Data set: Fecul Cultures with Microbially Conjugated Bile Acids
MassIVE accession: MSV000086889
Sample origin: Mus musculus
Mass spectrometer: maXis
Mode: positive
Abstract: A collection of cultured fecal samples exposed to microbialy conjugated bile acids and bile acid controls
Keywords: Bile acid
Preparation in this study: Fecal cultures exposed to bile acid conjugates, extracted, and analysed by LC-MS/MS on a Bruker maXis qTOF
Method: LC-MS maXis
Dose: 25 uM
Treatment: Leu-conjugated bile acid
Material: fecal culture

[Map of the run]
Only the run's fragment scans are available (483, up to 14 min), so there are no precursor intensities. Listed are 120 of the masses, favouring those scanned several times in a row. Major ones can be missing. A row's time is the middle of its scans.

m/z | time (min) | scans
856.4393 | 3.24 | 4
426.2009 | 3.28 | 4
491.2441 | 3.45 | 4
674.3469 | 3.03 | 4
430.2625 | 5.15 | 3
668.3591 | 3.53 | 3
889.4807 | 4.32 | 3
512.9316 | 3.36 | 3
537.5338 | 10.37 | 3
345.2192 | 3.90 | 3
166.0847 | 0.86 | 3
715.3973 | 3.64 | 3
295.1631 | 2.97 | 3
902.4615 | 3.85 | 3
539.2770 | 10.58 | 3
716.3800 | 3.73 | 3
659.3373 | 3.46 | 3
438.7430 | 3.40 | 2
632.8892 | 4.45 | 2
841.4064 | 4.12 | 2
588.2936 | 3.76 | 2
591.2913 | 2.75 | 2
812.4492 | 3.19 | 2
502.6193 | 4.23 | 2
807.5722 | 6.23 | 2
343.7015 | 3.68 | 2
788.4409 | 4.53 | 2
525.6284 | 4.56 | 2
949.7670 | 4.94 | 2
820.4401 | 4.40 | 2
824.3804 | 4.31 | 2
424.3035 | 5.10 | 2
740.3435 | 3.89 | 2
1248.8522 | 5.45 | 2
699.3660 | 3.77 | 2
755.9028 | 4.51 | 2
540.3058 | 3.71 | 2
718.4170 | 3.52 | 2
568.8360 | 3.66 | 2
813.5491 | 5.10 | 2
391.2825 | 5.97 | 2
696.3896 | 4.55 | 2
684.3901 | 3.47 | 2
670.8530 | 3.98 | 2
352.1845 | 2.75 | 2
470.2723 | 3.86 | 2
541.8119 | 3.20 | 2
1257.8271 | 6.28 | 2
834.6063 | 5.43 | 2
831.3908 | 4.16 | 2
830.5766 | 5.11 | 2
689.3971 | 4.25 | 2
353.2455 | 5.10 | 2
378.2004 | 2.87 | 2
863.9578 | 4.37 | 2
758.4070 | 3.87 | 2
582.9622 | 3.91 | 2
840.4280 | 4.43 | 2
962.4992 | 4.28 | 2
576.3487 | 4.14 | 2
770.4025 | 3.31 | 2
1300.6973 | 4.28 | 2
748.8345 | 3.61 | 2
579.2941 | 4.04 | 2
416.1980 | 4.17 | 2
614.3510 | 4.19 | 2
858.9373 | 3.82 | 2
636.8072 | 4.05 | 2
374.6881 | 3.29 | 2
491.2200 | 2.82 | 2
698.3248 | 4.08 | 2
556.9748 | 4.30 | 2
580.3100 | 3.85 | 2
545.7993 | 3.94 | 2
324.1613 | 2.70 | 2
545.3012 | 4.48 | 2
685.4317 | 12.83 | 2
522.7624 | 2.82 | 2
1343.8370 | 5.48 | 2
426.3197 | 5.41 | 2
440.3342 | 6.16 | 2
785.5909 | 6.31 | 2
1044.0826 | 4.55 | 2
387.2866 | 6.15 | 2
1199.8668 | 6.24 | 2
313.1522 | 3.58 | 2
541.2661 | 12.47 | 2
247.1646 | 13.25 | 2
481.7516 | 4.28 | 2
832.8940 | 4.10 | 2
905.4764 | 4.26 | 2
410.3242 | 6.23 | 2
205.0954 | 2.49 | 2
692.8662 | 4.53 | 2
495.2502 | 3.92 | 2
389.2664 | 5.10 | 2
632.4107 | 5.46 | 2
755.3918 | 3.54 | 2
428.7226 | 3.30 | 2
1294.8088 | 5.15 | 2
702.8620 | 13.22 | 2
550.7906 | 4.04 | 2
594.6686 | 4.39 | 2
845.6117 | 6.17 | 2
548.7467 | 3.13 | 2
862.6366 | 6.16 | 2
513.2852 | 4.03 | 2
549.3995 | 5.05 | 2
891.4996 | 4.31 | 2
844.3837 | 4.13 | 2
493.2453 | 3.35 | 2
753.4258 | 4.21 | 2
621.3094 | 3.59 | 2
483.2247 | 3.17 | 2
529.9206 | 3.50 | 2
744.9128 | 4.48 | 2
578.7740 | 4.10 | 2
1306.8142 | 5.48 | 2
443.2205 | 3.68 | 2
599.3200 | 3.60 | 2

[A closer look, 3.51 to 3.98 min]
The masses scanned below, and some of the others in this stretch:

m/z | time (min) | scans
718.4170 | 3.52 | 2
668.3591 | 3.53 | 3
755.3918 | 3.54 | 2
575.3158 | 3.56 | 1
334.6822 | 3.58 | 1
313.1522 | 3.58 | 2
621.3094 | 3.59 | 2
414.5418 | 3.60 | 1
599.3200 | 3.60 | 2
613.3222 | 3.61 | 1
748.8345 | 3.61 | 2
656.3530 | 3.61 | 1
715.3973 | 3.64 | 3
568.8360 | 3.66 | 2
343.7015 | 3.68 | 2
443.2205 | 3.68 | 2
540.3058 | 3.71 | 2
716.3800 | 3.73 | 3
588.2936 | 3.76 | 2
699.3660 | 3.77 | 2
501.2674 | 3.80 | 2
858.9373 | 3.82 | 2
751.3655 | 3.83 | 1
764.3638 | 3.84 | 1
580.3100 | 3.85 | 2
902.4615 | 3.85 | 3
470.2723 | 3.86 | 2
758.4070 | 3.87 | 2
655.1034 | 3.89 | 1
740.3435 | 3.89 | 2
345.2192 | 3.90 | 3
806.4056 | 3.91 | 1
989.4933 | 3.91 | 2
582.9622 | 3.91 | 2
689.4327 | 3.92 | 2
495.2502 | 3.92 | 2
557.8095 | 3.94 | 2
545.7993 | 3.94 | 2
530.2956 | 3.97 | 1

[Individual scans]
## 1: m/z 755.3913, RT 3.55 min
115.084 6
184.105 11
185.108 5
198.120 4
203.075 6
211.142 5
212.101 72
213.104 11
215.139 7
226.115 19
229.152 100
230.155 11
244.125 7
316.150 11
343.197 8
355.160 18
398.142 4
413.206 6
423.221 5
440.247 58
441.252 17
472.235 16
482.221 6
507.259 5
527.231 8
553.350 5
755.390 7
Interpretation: Ion C33H55N8O12+, likely [M+H]+ of C33H54N8O12; structure open. Estimated probability 0.78.
Fragment ions: 115.084: C5H11N2O+; 184.105: C8H14N3O2+; 211.142: C11H19N2O2+; 212.101: C9H14N3O3+; 226.115: C10H16N3O3+; 229.152: C11H21N2O3+; 755.390: C33H55N8O12+ (precursor)

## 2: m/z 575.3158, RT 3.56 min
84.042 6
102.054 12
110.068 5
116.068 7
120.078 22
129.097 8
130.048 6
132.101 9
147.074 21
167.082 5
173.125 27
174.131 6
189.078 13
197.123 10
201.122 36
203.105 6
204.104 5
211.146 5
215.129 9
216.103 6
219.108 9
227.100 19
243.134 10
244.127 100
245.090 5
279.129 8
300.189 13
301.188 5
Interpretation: Small ions: 116.068 C5H10NO2+, 102.054 C4H8NO2+. Formula: undetermined. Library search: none.

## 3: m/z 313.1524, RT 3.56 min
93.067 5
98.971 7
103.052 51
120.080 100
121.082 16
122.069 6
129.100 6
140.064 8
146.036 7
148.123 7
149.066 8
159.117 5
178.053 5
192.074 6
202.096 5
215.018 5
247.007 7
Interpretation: Likely Phe-Phe, NC(Cc1ccccc1)C(=O)NC(Cc1ccccc1)C(=O)O or a close isomer (C18H20N2O3, [M+H]+). Estimated probability 0.85. Likely class: Carboxylic acids and derivatives.
Fragment ions: 103.052: C8H7+; 120.080: C8H10N+; 129.100: C6H13N2O+

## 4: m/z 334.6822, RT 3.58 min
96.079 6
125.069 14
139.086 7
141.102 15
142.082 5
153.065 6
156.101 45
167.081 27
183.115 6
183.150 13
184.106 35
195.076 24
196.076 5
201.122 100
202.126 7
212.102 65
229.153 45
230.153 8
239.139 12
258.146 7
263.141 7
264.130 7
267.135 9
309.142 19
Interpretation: Formula: undetermined. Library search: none.

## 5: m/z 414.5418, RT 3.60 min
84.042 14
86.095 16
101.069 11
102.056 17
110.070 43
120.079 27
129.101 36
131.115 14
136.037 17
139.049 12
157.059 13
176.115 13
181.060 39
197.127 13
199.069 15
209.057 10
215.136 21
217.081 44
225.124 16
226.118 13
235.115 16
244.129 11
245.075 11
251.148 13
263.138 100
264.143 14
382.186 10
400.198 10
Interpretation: Small ions: 101.069 C4H9N2O+, 86.095 C5H12N+. Often a marker: 86.095 (leucine or isoleucine immonium); isomers are possible. Formula: undetermined. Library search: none.

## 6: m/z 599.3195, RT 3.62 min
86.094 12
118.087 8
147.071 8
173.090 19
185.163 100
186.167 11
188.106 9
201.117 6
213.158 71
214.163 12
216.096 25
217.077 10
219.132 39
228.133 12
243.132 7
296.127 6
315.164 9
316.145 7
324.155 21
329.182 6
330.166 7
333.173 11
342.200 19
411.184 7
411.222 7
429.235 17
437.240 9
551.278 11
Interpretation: Small ions: 118.087 C5H12NO2+, 86.094 C5H12N+. Formula: undetermined. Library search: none.

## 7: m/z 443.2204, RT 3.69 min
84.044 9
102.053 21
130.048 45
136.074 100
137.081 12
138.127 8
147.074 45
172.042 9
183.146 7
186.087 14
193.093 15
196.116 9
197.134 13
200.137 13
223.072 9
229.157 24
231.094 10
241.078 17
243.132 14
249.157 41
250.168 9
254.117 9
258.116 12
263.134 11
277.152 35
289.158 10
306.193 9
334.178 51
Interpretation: Small ions: 147.074 C5H11N2O3+, 138.127 C9H16N+, 102.053 C4H8NO2+, 84.044 C4H6NO+. Formula: undetermined. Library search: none.

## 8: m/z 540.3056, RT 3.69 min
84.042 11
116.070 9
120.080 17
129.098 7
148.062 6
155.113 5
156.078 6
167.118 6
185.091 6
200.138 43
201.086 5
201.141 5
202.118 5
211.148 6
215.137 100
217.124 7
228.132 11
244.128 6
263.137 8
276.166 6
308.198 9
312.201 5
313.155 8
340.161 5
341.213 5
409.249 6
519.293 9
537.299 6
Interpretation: Small ions: 120.080 C8H10N+, 116.070 C5H10NO2+. Often a marker: 120.080 (phenylalanine immonium); isomers are possible. Formula: undetermined. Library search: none.

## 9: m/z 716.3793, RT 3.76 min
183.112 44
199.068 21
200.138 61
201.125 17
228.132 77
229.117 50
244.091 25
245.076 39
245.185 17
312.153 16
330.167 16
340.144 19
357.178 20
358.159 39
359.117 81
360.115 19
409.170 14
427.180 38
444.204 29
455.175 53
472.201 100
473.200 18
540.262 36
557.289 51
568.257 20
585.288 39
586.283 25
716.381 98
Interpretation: Ion C31H54N7O12+, likely [M+H]+ of C31H53N7O12; structure open. Estimated probability 0.80.
Fragment ions: 183.112: C9H15N2O2+; 200.138: C9H18N3O2+; 201.125: C14H17O+; 228.132: C10H18N3O3+; 245.185: C12H25N2O3+; 455.175: C19H27N4O9+; 472.201: C19H30N5O9+; 716.381: C31H54N7O12+ (precursor)

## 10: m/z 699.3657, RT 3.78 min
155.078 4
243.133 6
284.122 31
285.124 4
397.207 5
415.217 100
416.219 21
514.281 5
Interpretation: Formula: undetermined. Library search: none.

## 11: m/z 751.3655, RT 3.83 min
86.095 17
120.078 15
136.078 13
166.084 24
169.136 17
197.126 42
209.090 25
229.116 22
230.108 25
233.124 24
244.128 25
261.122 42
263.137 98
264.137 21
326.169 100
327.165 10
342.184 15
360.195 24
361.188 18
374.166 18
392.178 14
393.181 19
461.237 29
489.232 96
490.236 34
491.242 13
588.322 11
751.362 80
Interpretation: Likely CC(C)C(NC(=O)C1CCCN1C(=O)C(N)Cc1ccc(O)cc1)C(=O)NC(CCC(=O)O)C(=O)N1CCCC1C(=O)NC(Cc1ccccc1)C(=O)O or a close isomer (C38H50N6O10, [M+H]+). Estimated probability 0.75. Likely class: Carboxylic acids and derivatives.
Fragment ions: 86.095: C5H12N+; 120.078: C8H10N+; 166.084: C9H12NO2+; 197.126: C10H17N2O2+; 209.090: C10H13N2O3+; 244.128: C10H18N3O4+; 264.137: C18H18NO+; 751.362: C38H51N6O10+ (precursor)

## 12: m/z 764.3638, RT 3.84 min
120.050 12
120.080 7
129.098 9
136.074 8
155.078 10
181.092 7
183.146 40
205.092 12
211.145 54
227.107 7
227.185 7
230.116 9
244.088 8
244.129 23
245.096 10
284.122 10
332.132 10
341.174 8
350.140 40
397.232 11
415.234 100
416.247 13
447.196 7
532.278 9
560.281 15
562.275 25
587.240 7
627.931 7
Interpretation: Small ions: 120.080 C8H10N+. Formula: undetermined. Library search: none.

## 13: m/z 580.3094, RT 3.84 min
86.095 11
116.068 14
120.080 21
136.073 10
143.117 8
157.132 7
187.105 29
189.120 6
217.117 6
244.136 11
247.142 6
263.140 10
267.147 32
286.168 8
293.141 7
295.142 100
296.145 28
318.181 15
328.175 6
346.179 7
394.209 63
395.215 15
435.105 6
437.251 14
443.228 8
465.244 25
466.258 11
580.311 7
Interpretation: Best ion formula, uncertain: C31H42N5O6+. Estimated probability 0.61.
Fragment ions: 86.095: C5H12N+; 116.068: C5H10NO2+; 120.080: C8H10N+; 136.073: C8H10NO+; 143.117: C7H15N2O+; 157.132: C8H17N2O+; 187.105: C8H15N2O3+; 217.117: C9H17N2O4+; 244.136: C9H18N5O3+; 247.142: C14H19N2O2+; 263.140: C19H19O+; 267.147: C17H19N2O+; 286.168: C8H24N5O6+; 293.141: C10H21N4O6+; 295.142: C18H19N2O2+; 346.179: C23H24NO2+; 465.244: C26H33N4O4+; 580.311: C31H42N5O6+ (precursor)
Candidates for C31H41N5O6 [M+H]+, with the chance of each: CC(NC(=O)C(NC(=O)C(Cc1ccccc1)NC(=O)C(N)Cc1ccccc1)C(C)C)C(=O)N1CCCC1C(=O)O: 0.39; something else: 0.61

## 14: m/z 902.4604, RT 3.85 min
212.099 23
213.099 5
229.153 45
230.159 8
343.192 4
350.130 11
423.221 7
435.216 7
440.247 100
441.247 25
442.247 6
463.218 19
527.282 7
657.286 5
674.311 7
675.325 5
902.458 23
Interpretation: Tentatively CCC(C)C(NC(=O)C1CCCN1C(=O)C(CC(N)=O)NC(=O)C1CCCN1C(=O)C(NC(=O)C(CC(=O)O)NC(=O)C(CO)NC(=O)C(N)Cc1ccccc1)C(C)CC)C(=O)O or a related isomer (C42H63N9O13, [M+H]+). Estimated probability 0.50. Likely class: Peptidomimetics.
Fragment ions: 229.153: C11H21N2O3+; 902.458: C42H64N9O13+ (precursor)
Candidates for C42H63N9O13 [M+H]+, with the chance of each: CCC(C)C(NC(=O)C1CCCN1C(=O)C(CC(N)=O)NC(=O)C1CCCN1C(=O)C(NC(=O)C(CC(=O)O)NC(=O)C(CO)NC(=O)C(N)Cc1ccccc1)C(C)CC)C(=O)O: 0.28; something else: 0.72

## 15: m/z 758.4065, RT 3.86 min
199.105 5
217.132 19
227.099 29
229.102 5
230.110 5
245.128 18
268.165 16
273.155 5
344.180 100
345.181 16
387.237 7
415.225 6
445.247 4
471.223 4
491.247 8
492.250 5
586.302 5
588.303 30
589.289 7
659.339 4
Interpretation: Ion C37H56N7O10+, likely [M+H]+ of C37H55N7O10; structure open. Estimated probability 0.84. Likely class: Carboxylic acids and derivatives.
Fragment ions: 199.105: C9H15N2O3+; 217.132: C13H17N2O+; 659.339: C32H47N6O9+
Candidates for C37H55N7O10 [M+H]+, with the chance of each: CC(NC(=O)C(N)C(C)C)C(=O)N1CCCC1C(=O)NC(Cc1ccccc1)C(=O)N1CCCC1C(=O)NC(CCC(=O)O)C(=O)NC(C(=O)O)C(C)C (in silico): 0.22; something else: 0.78

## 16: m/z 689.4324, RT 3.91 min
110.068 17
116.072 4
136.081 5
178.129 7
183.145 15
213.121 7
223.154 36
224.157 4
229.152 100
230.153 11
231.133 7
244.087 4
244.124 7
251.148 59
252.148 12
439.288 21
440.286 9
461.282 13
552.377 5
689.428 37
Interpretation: Ion C34H57N8O7+, likely [M+H]+ of C34H56N8O7; structure open. Estimated probability 0.94.
Fragment ions: 178.129: C5H16N5O2+; 223.154: C11H19N4O+; 689.428: C34H57N8O7+ (precursor)
Candidates for C34H56N8O7 [M+H]+, with the chance of each: CC(C)CC(NC(=O)C1CCCN1C(=O)C(CC(C)C)NC(=O)C1CCCN1C(=O)C(CC(C)C)NC(=O)C(N)Cc1cnc[nH]1)C(=O)O: 0.28; something else: 0.72

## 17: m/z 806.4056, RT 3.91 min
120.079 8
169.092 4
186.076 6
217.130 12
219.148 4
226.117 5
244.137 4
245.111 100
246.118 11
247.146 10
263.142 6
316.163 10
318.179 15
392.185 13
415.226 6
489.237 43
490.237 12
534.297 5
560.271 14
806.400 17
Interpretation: Tentatively CC(NC(=O)C(NC(=O)C(N)Cc1ccccc1)C(C)C)C(=O)N1CCCC1C(=O)NC(Cc1ccccc1)C(=O)N1CCCC1C(=O)NC(CCC(=O)O)C(=O)O or a related isomer (C41H55N7O10, [M+H]+). Estimated probability 0.57. Likely class: Carboxylic acids and derivatives.
Fragment ions: 120.079: C8H10N+; 217.130: C13H17N2O+; 219.148: C13H19N2O+; 244.137: C9H18N5O3+; 246.118: C8H16N5O4+; 247.146: C19H19+; 316.163: C17H22N3O3+; 806.400: C41H56N7O10+ (precursor)

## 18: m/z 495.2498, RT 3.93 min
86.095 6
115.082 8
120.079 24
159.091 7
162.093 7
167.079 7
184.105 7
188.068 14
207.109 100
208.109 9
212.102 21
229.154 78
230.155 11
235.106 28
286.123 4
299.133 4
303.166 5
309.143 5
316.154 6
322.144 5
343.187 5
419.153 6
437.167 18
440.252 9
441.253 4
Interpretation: Best ion formula, uncertain: C22H35N6O7+. This spectrum alone may not be enough to confirm it. Estimated probability 0.63.
Fragment ions: 86.095: C5H12N+; 120.079: C8H10N+; 159.091: C10H11N2+; 167.079: C8H11N2O2+; 184.105: C8H14N3O2+; 188.068: C11H10NO2+; 207.109: C11H15N2O2+; 208.109: C15H14N+; 212.102: C9H14N3O3+; 235.106: C12H15N2O3+
Candidates for C22H34N6O7 [M+H]+, with the chance of each: NCC(=O)N1CCCC1C(=O)N1CCCC1C(=O)N1CCCC1C(=O)NC(CCC(N)=O)C(=O)O (in silico): 0.12; something else: 0.88

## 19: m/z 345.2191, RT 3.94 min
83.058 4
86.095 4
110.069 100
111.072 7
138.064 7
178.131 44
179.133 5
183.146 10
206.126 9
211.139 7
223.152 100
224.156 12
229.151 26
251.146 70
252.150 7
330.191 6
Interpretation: Probably not a sample metabolite as such: magnesium adduct ion, MgC13H34N2O5Na+. Estimated probability 0.51.

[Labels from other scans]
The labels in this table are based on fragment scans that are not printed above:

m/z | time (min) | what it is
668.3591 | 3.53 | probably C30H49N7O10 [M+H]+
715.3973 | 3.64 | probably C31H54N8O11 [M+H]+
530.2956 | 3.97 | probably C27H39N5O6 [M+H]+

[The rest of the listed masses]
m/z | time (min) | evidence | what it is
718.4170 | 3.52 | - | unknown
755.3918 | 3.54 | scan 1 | probably C33H54N8O12 [M+H]+
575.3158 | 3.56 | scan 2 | unknown
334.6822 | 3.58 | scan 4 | unknown
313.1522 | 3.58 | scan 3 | likely Phe-Phe or an isomer, C18H20N2O3 [M+H]+
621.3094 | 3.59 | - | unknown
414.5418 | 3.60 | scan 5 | unknown
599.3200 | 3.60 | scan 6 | unknown
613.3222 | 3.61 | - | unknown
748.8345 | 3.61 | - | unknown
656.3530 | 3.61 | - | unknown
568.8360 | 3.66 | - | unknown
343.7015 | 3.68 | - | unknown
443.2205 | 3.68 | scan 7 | unknown
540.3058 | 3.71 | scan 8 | unknown
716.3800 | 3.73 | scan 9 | probably C31H53N7O12 [M+H]+
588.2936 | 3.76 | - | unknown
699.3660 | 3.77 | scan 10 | unknown
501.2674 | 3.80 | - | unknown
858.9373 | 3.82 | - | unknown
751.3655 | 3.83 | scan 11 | likely CC(C)C(NC(=O)C1CCCN1C(=O)C(N)Cc1ccc(O)cc1)C(=O)NC(CCC(=O)O)C(=O)N1CCCC1C(=O)NC(Cc1ccccc1)C(=O)O or an isomer, C38H50N6O10 [M+H]+
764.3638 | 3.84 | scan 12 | unknown
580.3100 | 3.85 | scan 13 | tentatively C31H42N5O6+
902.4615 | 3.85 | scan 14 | tentatively CCC(C)C(NC(=O)C1CCCN1C(=O)C(CC(N)=O)NC(=O)C1CCCN1C(=O)C(NC(=O)C(CC(=O)O)NC(=O)C(CO)NC(=O)C(N)Cc1ccccc1)C(C)CC)C(=O)O or an isomer, C42H63N9O13 [M+H]+
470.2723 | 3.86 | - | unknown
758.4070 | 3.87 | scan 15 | probably C37H55N7O10 [M+H]+
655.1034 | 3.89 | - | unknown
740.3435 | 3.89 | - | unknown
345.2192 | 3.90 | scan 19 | probably a magnesium adduct ion
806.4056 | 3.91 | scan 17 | tentatively CC(NC(=O)C(NC(=O)C(N)Cc1ccccc1)C(C)C)C(=O)N1CCCC1C(=O)NC(Cc1ccccc1)C(=O)N1CCCC1C(=O)NC(CCC(=O)O)C(=O)O or an isomer, C41H55N7O10 [M+H]+
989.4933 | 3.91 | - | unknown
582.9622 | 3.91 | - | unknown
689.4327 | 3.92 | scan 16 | probably C34H56N8O7 [M+H]+
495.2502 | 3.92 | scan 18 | tentatively C22H35N6O7+
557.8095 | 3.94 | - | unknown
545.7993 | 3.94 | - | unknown